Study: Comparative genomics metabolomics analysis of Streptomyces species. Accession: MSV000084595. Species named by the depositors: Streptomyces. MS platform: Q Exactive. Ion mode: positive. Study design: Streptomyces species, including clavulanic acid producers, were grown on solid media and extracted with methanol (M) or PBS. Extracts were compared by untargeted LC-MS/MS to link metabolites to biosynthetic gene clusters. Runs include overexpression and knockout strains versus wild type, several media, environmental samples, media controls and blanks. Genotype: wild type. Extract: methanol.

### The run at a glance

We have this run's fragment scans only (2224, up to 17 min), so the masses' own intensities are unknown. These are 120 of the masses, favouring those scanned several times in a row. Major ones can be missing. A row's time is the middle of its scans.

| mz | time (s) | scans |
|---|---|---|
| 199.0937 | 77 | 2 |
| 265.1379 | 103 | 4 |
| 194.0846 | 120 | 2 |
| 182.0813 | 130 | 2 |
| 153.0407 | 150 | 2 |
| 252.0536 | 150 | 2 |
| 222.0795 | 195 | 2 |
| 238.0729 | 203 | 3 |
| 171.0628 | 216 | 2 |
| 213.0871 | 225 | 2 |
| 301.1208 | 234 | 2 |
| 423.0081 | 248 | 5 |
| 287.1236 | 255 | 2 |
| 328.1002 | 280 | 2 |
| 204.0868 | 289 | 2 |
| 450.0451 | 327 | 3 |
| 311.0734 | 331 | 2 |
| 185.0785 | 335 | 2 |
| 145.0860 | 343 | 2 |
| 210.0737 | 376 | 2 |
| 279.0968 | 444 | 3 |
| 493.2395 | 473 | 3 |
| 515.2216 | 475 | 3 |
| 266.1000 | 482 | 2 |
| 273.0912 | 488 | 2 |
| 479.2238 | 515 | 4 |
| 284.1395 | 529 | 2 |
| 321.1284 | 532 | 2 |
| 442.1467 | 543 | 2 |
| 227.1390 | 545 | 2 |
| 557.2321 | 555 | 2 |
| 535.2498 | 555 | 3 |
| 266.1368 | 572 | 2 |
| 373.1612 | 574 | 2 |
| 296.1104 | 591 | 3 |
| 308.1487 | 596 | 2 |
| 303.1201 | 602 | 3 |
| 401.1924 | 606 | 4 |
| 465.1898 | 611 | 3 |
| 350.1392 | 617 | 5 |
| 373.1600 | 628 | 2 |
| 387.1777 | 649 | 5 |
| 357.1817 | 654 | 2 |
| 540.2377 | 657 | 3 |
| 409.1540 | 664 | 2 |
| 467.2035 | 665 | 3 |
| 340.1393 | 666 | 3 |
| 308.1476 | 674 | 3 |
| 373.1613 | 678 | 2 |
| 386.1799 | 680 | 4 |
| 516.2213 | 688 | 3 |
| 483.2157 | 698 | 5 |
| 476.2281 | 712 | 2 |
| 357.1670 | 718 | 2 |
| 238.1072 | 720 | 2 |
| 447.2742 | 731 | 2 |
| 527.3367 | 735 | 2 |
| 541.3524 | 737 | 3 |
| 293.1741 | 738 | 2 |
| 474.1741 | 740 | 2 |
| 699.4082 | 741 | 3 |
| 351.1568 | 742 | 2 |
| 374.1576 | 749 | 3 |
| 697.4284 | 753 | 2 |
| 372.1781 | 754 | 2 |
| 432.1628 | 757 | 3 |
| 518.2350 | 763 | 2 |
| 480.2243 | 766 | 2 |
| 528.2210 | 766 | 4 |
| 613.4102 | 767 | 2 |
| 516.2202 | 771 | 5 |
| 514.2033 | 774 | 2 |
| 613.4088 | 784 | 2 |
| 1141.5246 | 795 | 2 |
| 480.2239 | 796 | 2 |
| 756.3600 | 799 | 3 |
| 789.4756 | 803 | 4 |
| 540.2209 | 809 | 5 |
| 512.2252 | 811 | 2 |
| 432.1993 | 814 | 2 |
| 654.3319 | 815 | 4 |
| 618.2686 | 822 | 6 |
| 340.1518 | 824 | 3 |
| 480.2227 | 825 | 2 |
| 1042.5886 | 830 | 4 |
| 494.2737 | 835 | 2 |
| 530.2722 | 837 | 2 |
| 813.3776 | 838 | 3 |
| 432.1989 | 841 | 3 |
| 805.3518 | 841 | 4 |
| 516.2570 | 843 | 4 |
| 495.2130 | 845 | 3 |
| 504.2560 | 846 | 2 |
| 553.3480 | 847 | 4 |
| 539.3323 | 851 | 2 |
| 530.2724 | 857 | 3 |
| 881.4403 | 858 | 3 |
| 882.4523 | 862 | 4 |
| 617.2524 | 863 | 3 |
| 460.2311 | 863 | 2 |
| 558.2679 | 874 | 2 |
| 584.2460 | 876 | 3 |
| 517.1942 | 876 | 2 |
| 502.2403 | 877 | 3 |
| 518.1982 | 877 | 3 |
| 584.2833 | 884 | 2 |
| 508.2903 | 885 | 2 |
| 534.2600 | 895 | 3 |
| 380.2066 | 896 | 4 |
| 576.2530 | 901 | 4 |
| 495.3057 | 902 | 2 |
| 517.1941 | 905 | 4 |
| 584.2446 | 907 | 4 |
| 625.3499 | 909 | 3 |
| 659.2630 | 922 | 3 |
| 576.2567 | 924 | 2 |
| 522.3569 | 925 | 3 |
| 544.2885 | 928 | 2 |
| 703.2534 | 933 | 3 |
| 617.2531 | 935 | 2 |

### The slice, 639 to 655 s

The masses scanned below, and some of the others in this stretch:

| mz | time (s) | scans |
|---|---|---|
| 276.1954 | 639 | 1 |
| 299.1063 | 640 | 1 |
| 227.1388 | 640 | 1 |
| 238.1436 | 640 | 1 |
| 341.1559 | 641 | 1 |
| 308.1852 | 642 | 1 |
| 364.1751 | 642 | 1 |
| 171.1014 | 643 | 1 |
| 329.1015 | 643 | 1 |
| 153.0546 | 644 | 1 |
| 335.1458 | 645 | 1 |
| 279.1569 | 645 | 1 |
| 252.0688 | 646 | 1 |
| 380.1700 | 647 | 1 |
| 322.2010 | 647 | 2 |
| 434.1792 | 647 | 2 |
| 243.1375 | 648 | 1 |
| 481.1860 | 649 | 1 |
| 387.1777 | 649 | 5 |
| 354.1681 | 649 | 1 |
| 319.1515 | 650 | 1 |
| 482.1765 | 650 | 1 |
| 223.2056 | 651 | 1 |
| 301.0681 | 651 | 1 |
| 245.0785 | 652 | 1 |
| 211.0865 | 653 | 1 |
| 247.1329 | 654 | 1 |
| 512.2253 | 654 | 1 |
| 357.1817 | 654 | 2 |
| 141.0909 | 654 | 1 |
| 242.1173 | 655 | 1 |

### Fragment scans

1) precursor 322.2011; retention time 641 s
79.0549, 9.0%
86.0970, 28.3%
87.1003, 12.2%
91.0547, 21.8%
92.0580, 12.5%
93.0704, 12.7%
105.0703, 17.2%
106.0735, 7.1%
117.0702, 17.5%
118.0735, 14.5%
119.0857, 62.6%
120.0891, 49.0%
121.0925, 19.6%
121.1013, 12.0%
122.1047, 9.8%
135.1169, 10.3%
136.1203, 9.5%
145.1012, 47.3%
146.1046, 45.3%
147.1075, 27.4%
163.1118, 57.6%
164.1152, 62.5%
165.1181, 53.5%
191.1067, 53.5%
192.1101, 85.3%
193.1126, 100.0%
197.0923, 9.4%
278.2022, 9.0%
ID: Ion formula C18H28NO4+; adduct and structure open. Much of the strong signal is not assigned to this ion.

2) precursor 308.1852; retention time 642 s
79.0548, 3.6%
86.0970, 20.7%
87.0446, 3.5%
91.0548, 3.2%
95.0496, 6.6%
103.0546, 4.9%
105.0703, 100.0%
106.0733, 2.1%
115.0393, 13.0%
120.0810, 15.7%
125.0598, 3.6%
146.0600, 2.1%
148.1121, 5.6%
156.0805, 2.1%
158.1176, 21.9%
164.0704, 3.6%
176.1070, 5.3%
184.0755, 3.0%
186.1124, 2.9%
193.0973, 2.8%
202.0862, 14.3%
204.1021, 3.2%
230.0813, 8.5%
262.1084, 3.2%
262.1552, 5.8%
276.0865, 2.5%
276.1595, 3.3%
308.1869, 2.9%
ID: Best ion formula, uncertain: C17H26NO4+.
Assigned peaks:
  86.0970: C5H12N+
  95.0496: C6H7O+
  103.0546: C8H7+
  105.0703: C8H9+
  115.0393: C5H7O3+
  120.0810: C8H10N+
  148.1121: C10H14N+
  158.1176: C8H16NO2+
  176.1070: C11H14NO+
  308.1869: C17H26NO4+ (precursor)

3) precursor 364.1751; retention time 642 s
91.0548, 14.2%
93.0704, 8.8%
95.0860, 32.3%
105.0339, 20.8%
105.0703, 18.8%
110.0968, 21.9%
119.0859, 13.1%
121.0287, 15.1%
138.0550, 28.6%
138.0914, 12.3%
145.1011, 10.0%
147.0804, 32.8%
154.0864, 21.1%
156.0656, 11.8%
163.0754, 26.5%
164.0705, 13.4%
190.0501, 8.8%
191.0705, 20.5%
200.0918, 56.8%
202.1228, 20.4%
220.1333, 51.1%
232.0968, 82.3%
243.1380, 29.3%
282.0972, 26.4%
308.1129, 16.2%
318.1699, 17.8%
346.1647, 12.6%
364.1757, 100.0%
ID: Ion formula C19H26NO6+; adduct and structure open.
Assigned peaks:
  91.0548: C7H7+
  93.0704: C7H9+
  95.0860: C7H11+
  105.0339: C7H5O+
  105.0703: C8H9+
  110.0968: C7H12N+
  119.0859: C9H11+
  121.0287: C7H5O2+
  138.0550: C7H8NO2+
  138.0914: C8H12NO+
  145.1011: C11H13+
  147.0804: C10H11O+
  154.0864: C8H12NO2+
  156.0656: C7H10NO3+
  163.0754: C10H11O2+
  164.0705: C9H10NO2+
  190.0501: C10H8NO3+
  191.0705: C11H11O3+
  200.0918: C9H14NO4+
  202.1228: C13H16NO+
  220.1333: C13H18NO2+
  232.0968: C13H14NO3+
  243.1380: C16H19O2+
  282.0972: C13H16NO6+ (C6H10 lost)
  308.1129: C15H18NO6+ (C4H8 lost)
  318.1699: C18H24NO4+ (CH2O2 lost)
  346.1647: C19H24NO5+ (H2O lost)
  364.1757: C19H26NO6+ (precursor)

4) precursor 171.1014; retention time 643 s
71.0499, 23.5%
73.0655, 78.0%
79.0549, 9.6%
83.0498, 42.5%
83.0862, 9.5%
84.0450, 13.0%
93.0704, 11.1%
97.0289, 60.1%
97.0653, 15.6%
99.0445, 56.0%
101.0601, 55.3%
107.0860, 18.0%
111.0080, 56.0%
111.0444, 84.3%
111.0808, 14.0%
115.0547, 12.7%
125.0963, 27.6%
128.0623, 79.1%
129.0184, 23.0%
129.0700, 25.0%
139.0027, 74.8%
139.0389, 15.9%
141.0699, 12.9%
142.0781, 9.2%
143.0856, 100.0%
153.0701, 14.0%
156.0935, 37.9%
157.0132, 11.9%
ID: Ion formula C9H15O3+; adduct and structure open.
Assigned peaks:
  71.0499: C4H7O+
  73.0655: C4H9O+ (C5H6O2 lost)
  79.0549: C6H7+ (C3H8O3 lost)
  83.0498: C5H7O+ (C4H8O2 lost)
  83.0862: C6H11+ (C3H4O3 lost)
  93.0704: C7H9+ (C2H6O3 lost)
  97.0289: C5H5O2+ (C4H10O lost)
  97.0653: C6H9O+ (C3H6O2 lost)
  99.0445: C5H7O2+ (C4H8O lost)
  101.0601: C5H9O2+ (C4H6O lost)
  107.0860: C8H11+ (CH2O2 + H2O lost)
  111.0444: C6H7O2+ (C3H8O lost)
  111.0808: C7H11O+ (C2H4O2 lost)
  125.0963: C8H13O+ (CH2O2 lost)

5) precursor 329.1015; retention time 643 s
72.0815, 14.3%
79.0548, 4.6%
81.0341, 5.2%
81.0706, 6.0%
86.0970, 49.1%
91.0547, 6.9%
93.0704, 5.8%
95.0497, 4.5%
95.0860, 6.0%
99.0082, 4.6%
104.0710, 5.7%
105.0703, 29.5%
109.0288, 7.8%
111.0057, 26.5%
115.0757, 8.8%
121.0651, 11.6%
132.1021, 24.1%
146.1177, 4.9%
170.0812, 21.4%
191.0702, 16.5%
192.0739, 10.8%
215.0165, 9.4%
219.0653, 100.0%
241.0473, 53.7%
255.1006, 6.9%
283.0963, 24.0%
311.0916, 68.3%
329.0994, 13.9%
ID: Mass differences fit H2O to 311.0916, CH2O2 to 283.0963. Small ions: 170.0812 C8H12NO3+, 132.1021 C6H14NO2+, 121.0651 C8H9O+, 115.0757 C6H11O2+, 109.0288 C6H5O2+, 105.0703 C8H9+, 104.0710 C4H10NO2+, 95.0860 C7H11+, 93.0704 C7H9+, 91.0547 C7H7+, 86.0970 C5H12N+, 81.0706 C6H9+, 81.0341 C5H5O+, 72.0815 C4H10N+. Possible markers: 86.0970 (leucine or isoleucine immonium).

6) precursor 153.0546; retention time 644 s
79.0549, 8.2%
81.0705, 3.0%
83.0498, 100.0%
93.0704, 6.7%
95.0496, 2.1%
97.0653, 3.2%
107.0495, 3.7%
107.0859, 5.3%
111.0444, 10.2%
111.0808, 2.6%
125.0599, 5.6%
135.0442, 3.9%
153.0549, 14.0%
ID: Ion formula C8H9O3+; adduct and structure open.
Assigned peaks:
  79.0549: C6H7+ (C2H2O3 lost)
  83.0498: C5H7O+ (C3H2O2 lost)
  111.0444: C6H7O2+ (C2H2O lost)
  125.0599: C7H9O2+ (CO lost)
  153.0549: C8H9O3+ (precursor)

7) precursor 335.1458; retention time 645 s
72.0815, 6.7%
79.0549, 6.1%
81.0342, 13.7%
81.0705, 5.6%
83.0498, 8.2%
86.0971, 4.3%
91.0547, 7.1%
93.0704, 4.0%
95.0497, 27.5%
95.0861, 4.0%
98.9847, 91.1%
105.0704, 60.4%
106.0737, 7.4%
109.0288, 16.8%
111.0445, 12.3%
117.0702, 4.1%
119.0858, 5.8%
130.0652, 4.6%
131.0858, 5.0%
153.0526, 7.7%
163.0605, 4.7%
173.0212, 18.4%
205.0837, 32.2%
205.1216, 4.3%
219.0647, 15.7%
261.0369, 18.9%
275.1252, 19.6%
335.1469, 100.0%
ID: Best ion formula, uncertain: C14H27N2O3S2+. The call may need more than this one scan.
Candidates for C14H26N2O3S2 [M+H]+, with the chance of each:
  Lipoyllysine, NC(CCCCNC(=O)CCCCC1CCSS1)C(=O)O (0.34)
  6-amino-2-[5-(dithiolan-3-yl)pentanoylamino]hexanoic acid, NCCCCC(NC(=O)CCCCC1CCSS1)C(=O)O (0.03)
  other (0.63)
Assigned peaks:
  72.0815: C4H10N+
  79.0549: C6H7+
  81.0342: C5H5O+
  81.0705: C6H9+
  83.0498: C5H7O+
  86.0971: C5H12N+
  91.0547: C7H7+
  93.0704: C7H9+
  95.0497: C6H7O+
  95.0861: C7H11+
  105.0704: C8H9+
  109.0288: C6H5O2+
  111.0445: C6H7O2+
  117.0702: C9H9+
  119.0858: C9H11+
  130.0652: C9H8N+
  131.0858: C10H11+
  153.0526: C4H13N2S2+
  163.0605: C7H15S2+
  173.0212: C6H9N2S2+
  205.0837: C8H17N2S2+
  275.1252: C12H23N2OS2+ (C2H4O2 lost)
  335.1469: C14H27N2O3S2+ (precursor)

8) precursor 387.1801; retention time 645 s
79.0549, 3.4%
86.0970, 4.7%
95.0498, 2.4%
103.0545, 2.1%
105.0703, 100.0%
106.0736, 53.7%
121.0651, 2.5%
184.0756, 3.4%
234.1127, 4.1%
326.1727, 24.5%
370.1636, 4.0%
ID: Ion C22H27O6+, likely [M+H]+ of C22H26O6; structure open.
Candidates for C22H26O6 [M+H]+, with the chance of each:
  Cc1ccc(C2OC3COC(c4ccc(C)cc4)OC3C(C(O)CO)O2)cc1 (0.49)
  Cc1ccc(C2OCC(C3OC(c4ccc(C)cc4)OC3C(O)CO)O2)cc1 (0.05)
  Cc1ccc(C2OCC(C(O)C(O)C3COC(c4ccc(C)cc4)O3)O2)cc1 (0.03)
  other (0.43)
Assigned peaks:
  105.0703: C8H9+

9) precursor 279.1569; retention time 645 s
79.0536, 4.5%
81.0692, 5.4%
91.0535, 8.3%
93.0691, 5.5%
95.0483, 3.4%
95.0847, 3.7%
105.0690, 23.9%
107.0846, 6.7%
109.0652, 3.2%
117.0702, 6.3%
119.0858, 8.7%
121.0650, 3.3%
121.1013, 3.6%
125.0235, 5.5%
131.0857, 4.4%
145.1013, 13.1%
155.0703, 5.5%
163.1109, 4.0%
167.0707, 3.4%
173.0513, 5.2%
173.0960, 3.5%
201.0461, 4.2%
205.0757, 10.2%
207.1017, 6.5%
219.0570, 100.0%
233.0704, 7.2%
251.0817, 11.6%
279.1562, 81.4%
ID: Best ion formula, uncertain: C14H24NaO4+. This scan alone may not settle the call.

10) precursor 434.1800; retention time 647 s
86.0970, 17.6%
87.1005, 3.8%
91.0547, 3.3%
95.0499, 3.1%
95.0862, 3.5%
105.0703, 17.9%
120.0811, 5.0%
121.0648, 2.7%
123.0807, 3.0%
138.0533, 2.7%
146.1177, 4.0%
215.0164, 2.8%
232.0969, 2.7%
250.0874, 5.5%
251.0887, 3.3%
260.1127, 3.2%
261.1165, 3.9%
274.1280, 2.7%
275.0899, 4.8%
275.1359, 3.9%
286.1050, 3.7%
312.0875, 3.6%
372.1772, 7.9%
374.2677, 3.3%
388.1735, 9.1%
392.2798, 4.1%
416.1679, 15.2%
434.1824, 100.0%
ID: Small ions: 146.1177 C7H16NO2+, 123.0807 C8H11O+, 121.0648 C8H9O+, 120.0811 C8H10N+, 105.0703 C8H9+, 95.0862 C7H11+, 95.0499 C6H7O+, 91.0547 C7H7+, 86.0970 C5H12N+. Possible markers: 120.0811 (phenylalanine immonium), 91.0547 (benzyl or tropylium), 86.0970 (leucine or isoleucine immonium). Formula candidates: C20H29NNaO8+, score 0.21.

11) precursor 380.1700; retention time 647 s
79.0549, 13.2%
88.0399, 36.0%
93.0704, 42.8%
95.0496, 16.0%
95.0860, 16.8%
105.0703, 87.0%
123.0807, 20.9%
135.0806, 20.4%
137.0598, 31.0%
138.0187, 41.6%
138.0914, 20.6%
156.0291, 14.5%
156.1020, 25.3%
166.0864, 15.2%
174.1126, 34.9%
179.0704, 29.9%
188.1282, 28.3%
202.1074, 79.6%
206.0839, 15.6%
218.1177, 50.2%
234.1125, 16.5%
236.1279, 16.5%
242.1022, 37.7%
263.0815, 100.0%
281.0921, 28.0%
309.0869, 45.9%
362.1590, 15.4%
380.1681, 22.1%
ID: Ion C19H26NO7+, likely [M+H]+ of C19H25NO7; structure open.
Assigned peaks:
  79.0549: C6H7+
  88.0399: C3H6NO2+
  93.0704: C7H9+
  95.0496: C6H7O+
  95.0860: C7H11+
  105.0703: C8H9+
  123.0807: C8H11O+
  135.0806: C9H11O+
  137.0598: C8H9O2+
  138.0187: C6H4NO3+
  138.0914: C8H12NO+
  156.0291: C6H6NO4+
  156.1020: C8H14NO2+
  166.0864: C9H12NO2+
  174.1126: C8H16NO3+
  179.0704: C10H11O3+
  188.1282: C9H18NO3+
  202.1074: C9H16NO4+
  218.1177: C13H16NO2+
  234.1125: C13H16NO3+
  236.1279: C13H18NO3+
  242.1022: C11H16NO5+
  380.1681: C19H26NO7+ (precursor)

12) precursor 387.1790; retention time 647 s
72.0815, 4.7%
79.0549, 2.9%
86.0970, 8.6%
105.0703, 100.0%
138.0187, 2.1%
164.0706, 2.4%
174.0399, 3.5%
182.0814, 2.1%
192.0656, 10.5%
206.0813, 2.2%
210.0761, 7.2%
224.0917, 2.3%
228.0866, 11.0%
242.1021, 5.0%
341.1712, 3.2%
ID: Small ions: 105.0703 C8H9+, 86.0970 C5H12N+.

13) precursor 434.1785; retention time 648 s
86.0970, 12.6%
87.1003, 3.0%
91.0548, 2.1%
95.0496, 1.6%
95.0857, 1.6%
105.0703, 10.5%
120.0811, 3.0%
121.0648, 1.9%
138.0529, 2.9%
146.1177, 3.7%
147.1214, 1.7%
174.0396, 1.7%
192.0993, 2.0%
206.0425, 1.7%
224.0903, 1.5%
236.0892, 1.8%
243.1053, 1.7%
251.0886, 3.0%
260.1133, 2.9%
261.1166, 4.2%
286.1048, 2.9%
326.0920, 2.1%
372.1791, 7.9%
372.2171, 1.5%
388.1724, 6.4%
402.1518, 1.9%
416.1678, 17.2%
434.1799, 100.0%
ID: Ion C20H29NNaO8+, likely [M+Na]+ of C20H29NO8; structure open.
Assigned peaks:
  86.0970: C5H12N+
  91.0548: C7H7+
  95.0496: C6H7O+
  95.0857: C7H11+
  105.0703: C8H9+
  120.0811: C8H10N+
  121.0648: C8H9O+
  138.0529: C5H9NNaO2+
  146.1177: C7H16NO2+
  174.0396: C6H8NO5+
  192.0993: C9H15NNaO2+
  206.0425: C8H9NNaO4+
  224.0903: C9H15NNaO4+
  236.0892: C10H15NNaO4+
  251.0886: C11H16NaO5+
  260.1133: C11H18NO6+
  286.1048: C14H17NNaO4+
  372.1791: C19H27NNaO5+ (CH2O3 lost)
  402.1518: C19H25NNaO7+ (CH4O lost)
  416.1678: C20H27NNaO7+ (H2O lost)
  434.1799: C20H29NNaO8+ (precursor)

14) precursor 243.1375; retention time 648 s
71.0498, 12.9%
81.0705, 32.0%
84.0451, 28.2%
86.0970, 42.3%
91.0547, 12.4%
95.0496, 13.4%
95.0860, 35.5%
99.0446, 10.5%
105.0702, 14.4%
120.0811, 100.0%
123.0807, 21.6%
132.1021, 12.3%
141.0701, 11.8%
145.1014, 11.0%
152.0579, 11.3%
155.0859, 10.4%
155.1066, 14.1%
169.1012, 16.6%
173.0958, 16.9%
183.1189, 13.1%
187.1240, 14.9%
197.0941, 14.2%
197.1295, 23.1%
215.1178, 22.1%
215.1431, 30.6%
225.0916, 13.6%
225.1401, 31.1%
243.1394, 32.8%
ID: Mass differences fit CO to 215.1431. Small ions: 169.1012 C13H13+, 155.0859 C12H11+, 145.1014 C11H13+, 141.0701 C11H9+, 123.0807 C8H11O+, 120.0811 C8H10N+, 105.0702 C8H9+, 99.0446 C5H7O2+, 95.0860 C7H11+, 95.0496 C6H7O+, 91.0547 C7H7+, 86.0970 C5H12N+, 81.0705 C6H9+, 71.0498 C4H7O+. Possible markers: 120.0811 (phenylalanine immonium), 86.0970 (leucine or isoleucine immonium).

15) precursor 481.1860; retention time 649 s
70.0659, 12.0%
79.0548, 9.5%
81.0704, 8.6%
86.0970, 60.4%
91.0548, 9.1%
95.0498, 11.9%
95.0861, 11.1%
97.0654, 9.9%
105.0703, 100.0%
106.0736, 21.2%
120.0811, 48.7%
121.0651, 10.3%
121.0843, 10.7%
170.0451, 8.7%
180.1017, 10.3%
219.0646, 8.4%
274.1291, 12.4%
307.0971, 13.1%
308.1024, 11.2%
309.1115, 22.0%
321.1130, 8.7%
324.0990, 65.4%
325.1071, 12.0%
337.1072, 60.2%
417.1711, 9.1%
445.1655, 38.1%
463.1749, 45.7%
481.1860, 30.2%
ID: Mass differences fit 2 H2O to 445.1655. Small ions: 170.0451 C7H8NO4+, 121.0651 C8H9O+, 120.0811 C8H10N+, 105.0703 C8H9+, 97.0654 C6H9O+, 95.0861 C7H11+, 95.0498 C6H7O+, 91.0548 C7H7+, 86.0970 C5H12N+, 81.0704 C6H9+, 79.0548 C6H7+. Possible markers: 120.0811 (phenylalanine immonium), 86.0970 (leucine or isoleucine immonium).

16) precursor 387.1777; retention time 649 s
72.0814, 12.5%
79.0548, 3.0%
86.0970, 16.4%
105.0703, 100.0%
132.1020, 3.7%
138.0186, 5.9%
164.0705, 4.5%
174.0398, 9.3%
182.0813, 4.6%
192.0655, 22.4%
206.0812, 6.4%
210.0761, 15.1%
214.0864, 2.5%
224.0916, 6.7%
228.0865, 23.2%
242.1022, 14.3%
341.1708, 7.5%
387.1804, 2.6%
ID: Small ions: 105.0703 C8H9+, 86.0970 C5H12N+, 72.0814 C4H10N+. Possible markers: 86.0970 (leucine or isoleucine immonium). Formula candidates: C17H27N2O8+, score 0.35.

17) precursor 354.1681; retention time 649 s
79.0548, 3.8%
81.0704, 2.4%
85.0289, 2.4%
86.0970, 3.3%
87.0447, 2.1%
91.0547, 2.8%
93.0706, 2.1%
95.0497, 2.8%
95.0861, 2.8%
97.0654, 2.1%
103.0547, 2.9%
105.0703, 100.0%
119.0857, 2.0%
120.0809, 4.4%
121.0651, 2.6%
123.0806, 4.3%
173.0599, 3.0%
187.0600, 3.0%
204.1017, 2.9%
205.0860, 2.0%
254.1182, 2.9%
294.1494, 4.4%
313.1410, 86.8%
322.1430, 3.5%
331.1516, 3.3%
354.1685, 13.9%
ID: Best ion formula, uncertain: C19H25NNaO4+.
Assigned peaks:
  105.0703: C8H9+
  120.0809: C8H10N+
  123.0806: C8H11O+
  294.1494: C19H20NO2+
  313.1410: C17H22NaO4+ (C2H3N lost)
  354.1685: C19H25NNaO4+ (precursor)

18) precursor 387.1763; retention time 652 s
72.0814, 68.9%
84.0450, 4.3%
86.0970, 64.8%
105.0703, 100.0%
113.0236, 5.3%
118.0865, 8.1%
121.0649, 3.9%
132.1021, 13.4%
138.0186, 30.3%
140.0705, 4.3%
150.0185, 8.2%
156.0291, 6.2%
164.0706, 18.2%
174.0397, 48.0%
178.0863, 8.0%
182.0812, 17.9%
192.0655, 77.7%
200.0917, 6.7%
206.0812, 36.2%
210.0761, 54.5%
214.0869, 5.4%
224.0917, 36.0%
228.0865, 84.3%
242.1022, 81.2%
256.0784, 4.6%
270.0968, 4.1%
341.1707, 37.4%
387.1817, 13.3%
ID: Ion C17H27N2O8+; neutral C17H26N2O8, RDBE 6; structure open.
Assigned peaks:
  72.0814: C4H10N+
  84.0450: C4H6NO+
  86.0970: C5H12N+
  105.0703: C8H9+
  113.0236: C5H5O3+
  118.0865: C5H12NO2+
  132.1021: C6H14NO2+
  138.0186: C6H4NO3+
  140.0705: C7H10NO2+
  150.0185: C7H4NO3+
  156.0291: C6H6NO4+
  164.0706: C9H10NO2+
  174.0397: C6H8NO5+
  178.0863: C10H12NO2+
  182.0812: C9H12NO3+
  192.0655: C10H10NO3+
  200.0917: C9H14NO4+
  206.0812: C11H12NO3+
  210.0761: C10H12NO4+
  224.0917: C11H14NO4+
  228.0865: C10H14NO5+
  242.1022: C11H16NO5+
  270.0968: C12H16NO6+
  341.1707: C16H25N2O6+ (CH2O2 lost)

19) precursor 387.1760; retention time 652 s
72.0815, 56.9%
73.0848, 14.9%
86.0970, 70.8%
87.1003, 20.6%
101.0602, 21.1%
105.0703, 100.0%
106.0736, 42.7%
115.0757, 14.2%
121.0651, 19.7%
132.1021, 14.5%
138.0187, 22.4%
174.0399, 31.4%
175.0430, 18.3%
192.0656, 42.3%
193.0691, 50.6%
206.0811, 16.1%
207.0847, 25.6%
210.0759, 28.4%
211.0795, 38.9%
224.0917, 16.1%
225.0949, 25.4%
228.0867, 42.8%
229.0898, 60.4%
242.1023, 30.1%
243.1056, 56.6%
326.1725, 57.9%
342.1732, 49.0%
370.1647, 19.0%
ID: Small ions: 132.1021 C6H14NO2+, 121.0651 C8H9O+, 115.0757 C6H11O2+, 105.0703 C8H9+, 101.0602 C5H9O2+, 86.0970 C5H12N+, 72.0815 C4H10N+. Possible markers: 86.0970 (leucine or isoleucine immonium).

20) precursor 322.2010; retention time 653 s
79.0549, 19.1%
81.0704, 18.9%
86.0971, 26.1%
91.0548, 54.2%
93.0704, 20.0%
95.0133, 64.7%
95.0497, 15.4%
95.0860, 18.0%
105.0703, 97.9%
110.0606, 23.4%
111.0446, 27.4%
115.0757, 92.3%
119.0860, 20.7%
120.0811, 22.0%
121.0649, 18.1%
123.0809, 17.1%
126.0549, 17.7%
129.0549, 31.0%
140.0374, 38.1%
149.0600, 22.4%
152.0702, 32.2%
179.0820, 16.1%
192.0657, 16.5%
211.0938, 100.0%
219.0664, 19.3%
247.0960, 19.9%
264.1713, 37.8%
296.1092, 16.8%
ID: Best ion formula, uncertain: C18H28NO4+.
Assigned peaks:
  79.0549: C6H7+
  81.0704: C6H9+
  86.0971: C5H12N+
  91.0548: C7H7+
  93.0704: C7H9+
  95.0133: C5H3O2+
  95.0497: C6H7O+
  95.0860: C7H11+
  105.0703: C8H9+
  110.0606: C6H8NO+
  111.0446: C6H7O2+
  115.0757: C6H11O2+
  119.0860: C9H11+
  120.0811: C8H10N+
  121.0649: C8H9O+
  123.0809: C8H11O+
  126.0549: C6H8NO2+
  129.0549: C6H9O3+
  149.0600: C9H9O2+
  152.0702: C8H10NO2+
  192.0657: C10H10NO3+

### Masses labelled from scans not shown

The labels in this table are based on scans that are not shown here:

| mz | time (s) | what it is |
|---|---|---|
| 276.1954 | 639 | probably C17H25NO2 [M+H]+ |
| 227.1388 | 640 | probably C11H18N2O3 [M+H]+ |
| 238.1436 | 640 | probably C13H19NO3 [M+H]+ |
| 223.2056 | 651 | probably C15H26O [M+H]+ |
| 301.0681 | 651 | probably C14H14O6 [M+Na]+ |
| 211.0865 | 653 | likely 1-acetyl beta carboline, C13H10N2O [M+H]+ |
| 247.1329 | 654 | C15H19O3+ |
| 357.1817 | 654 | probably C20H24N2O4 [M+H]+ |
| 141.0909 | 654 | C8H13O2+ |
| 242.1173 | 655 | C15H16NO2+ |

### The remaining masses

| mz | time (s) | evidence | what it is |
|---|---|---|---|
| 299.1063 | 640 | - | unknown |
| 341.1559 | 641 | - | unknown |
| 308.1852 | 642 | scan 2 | tentatively C17H26NO4+ |
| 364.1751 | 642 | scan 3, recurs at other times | C19H26NO6+ (perhaps background, or a peak's tail) |
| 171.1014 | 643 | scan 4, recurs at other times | C9H15O3+ (perhaps background, or a peak's tail) |
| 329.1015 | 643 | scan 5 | unknown |
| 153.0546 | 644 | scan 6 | C8H9O3+ |
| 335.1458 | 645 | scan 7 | tentatively C14H27N2O3S2+ |
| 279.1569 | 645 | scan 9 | tentatively C14H24NaO4+ |
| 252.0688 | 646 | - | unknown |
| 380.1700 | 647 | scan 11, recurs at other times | probably C19H25NO7 [M+H]+ (perhaps background, or a peak's tail) |
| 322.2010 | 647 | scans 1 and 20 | probably C18H28NO4+ (the spectrum may be mixed) |
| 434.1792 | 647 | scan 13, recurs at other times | probably C20H29NO8 [M+Na]+ (perhaps background, or a peak's tail) |
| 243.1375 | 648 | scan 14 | unknown |
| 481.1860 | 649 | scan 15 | unknown |
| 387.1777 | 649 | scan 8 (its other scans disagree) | probably C22H26O6 [M+H]+ |
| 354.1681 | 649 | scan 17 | tentatively C19H25NNaO4+ |
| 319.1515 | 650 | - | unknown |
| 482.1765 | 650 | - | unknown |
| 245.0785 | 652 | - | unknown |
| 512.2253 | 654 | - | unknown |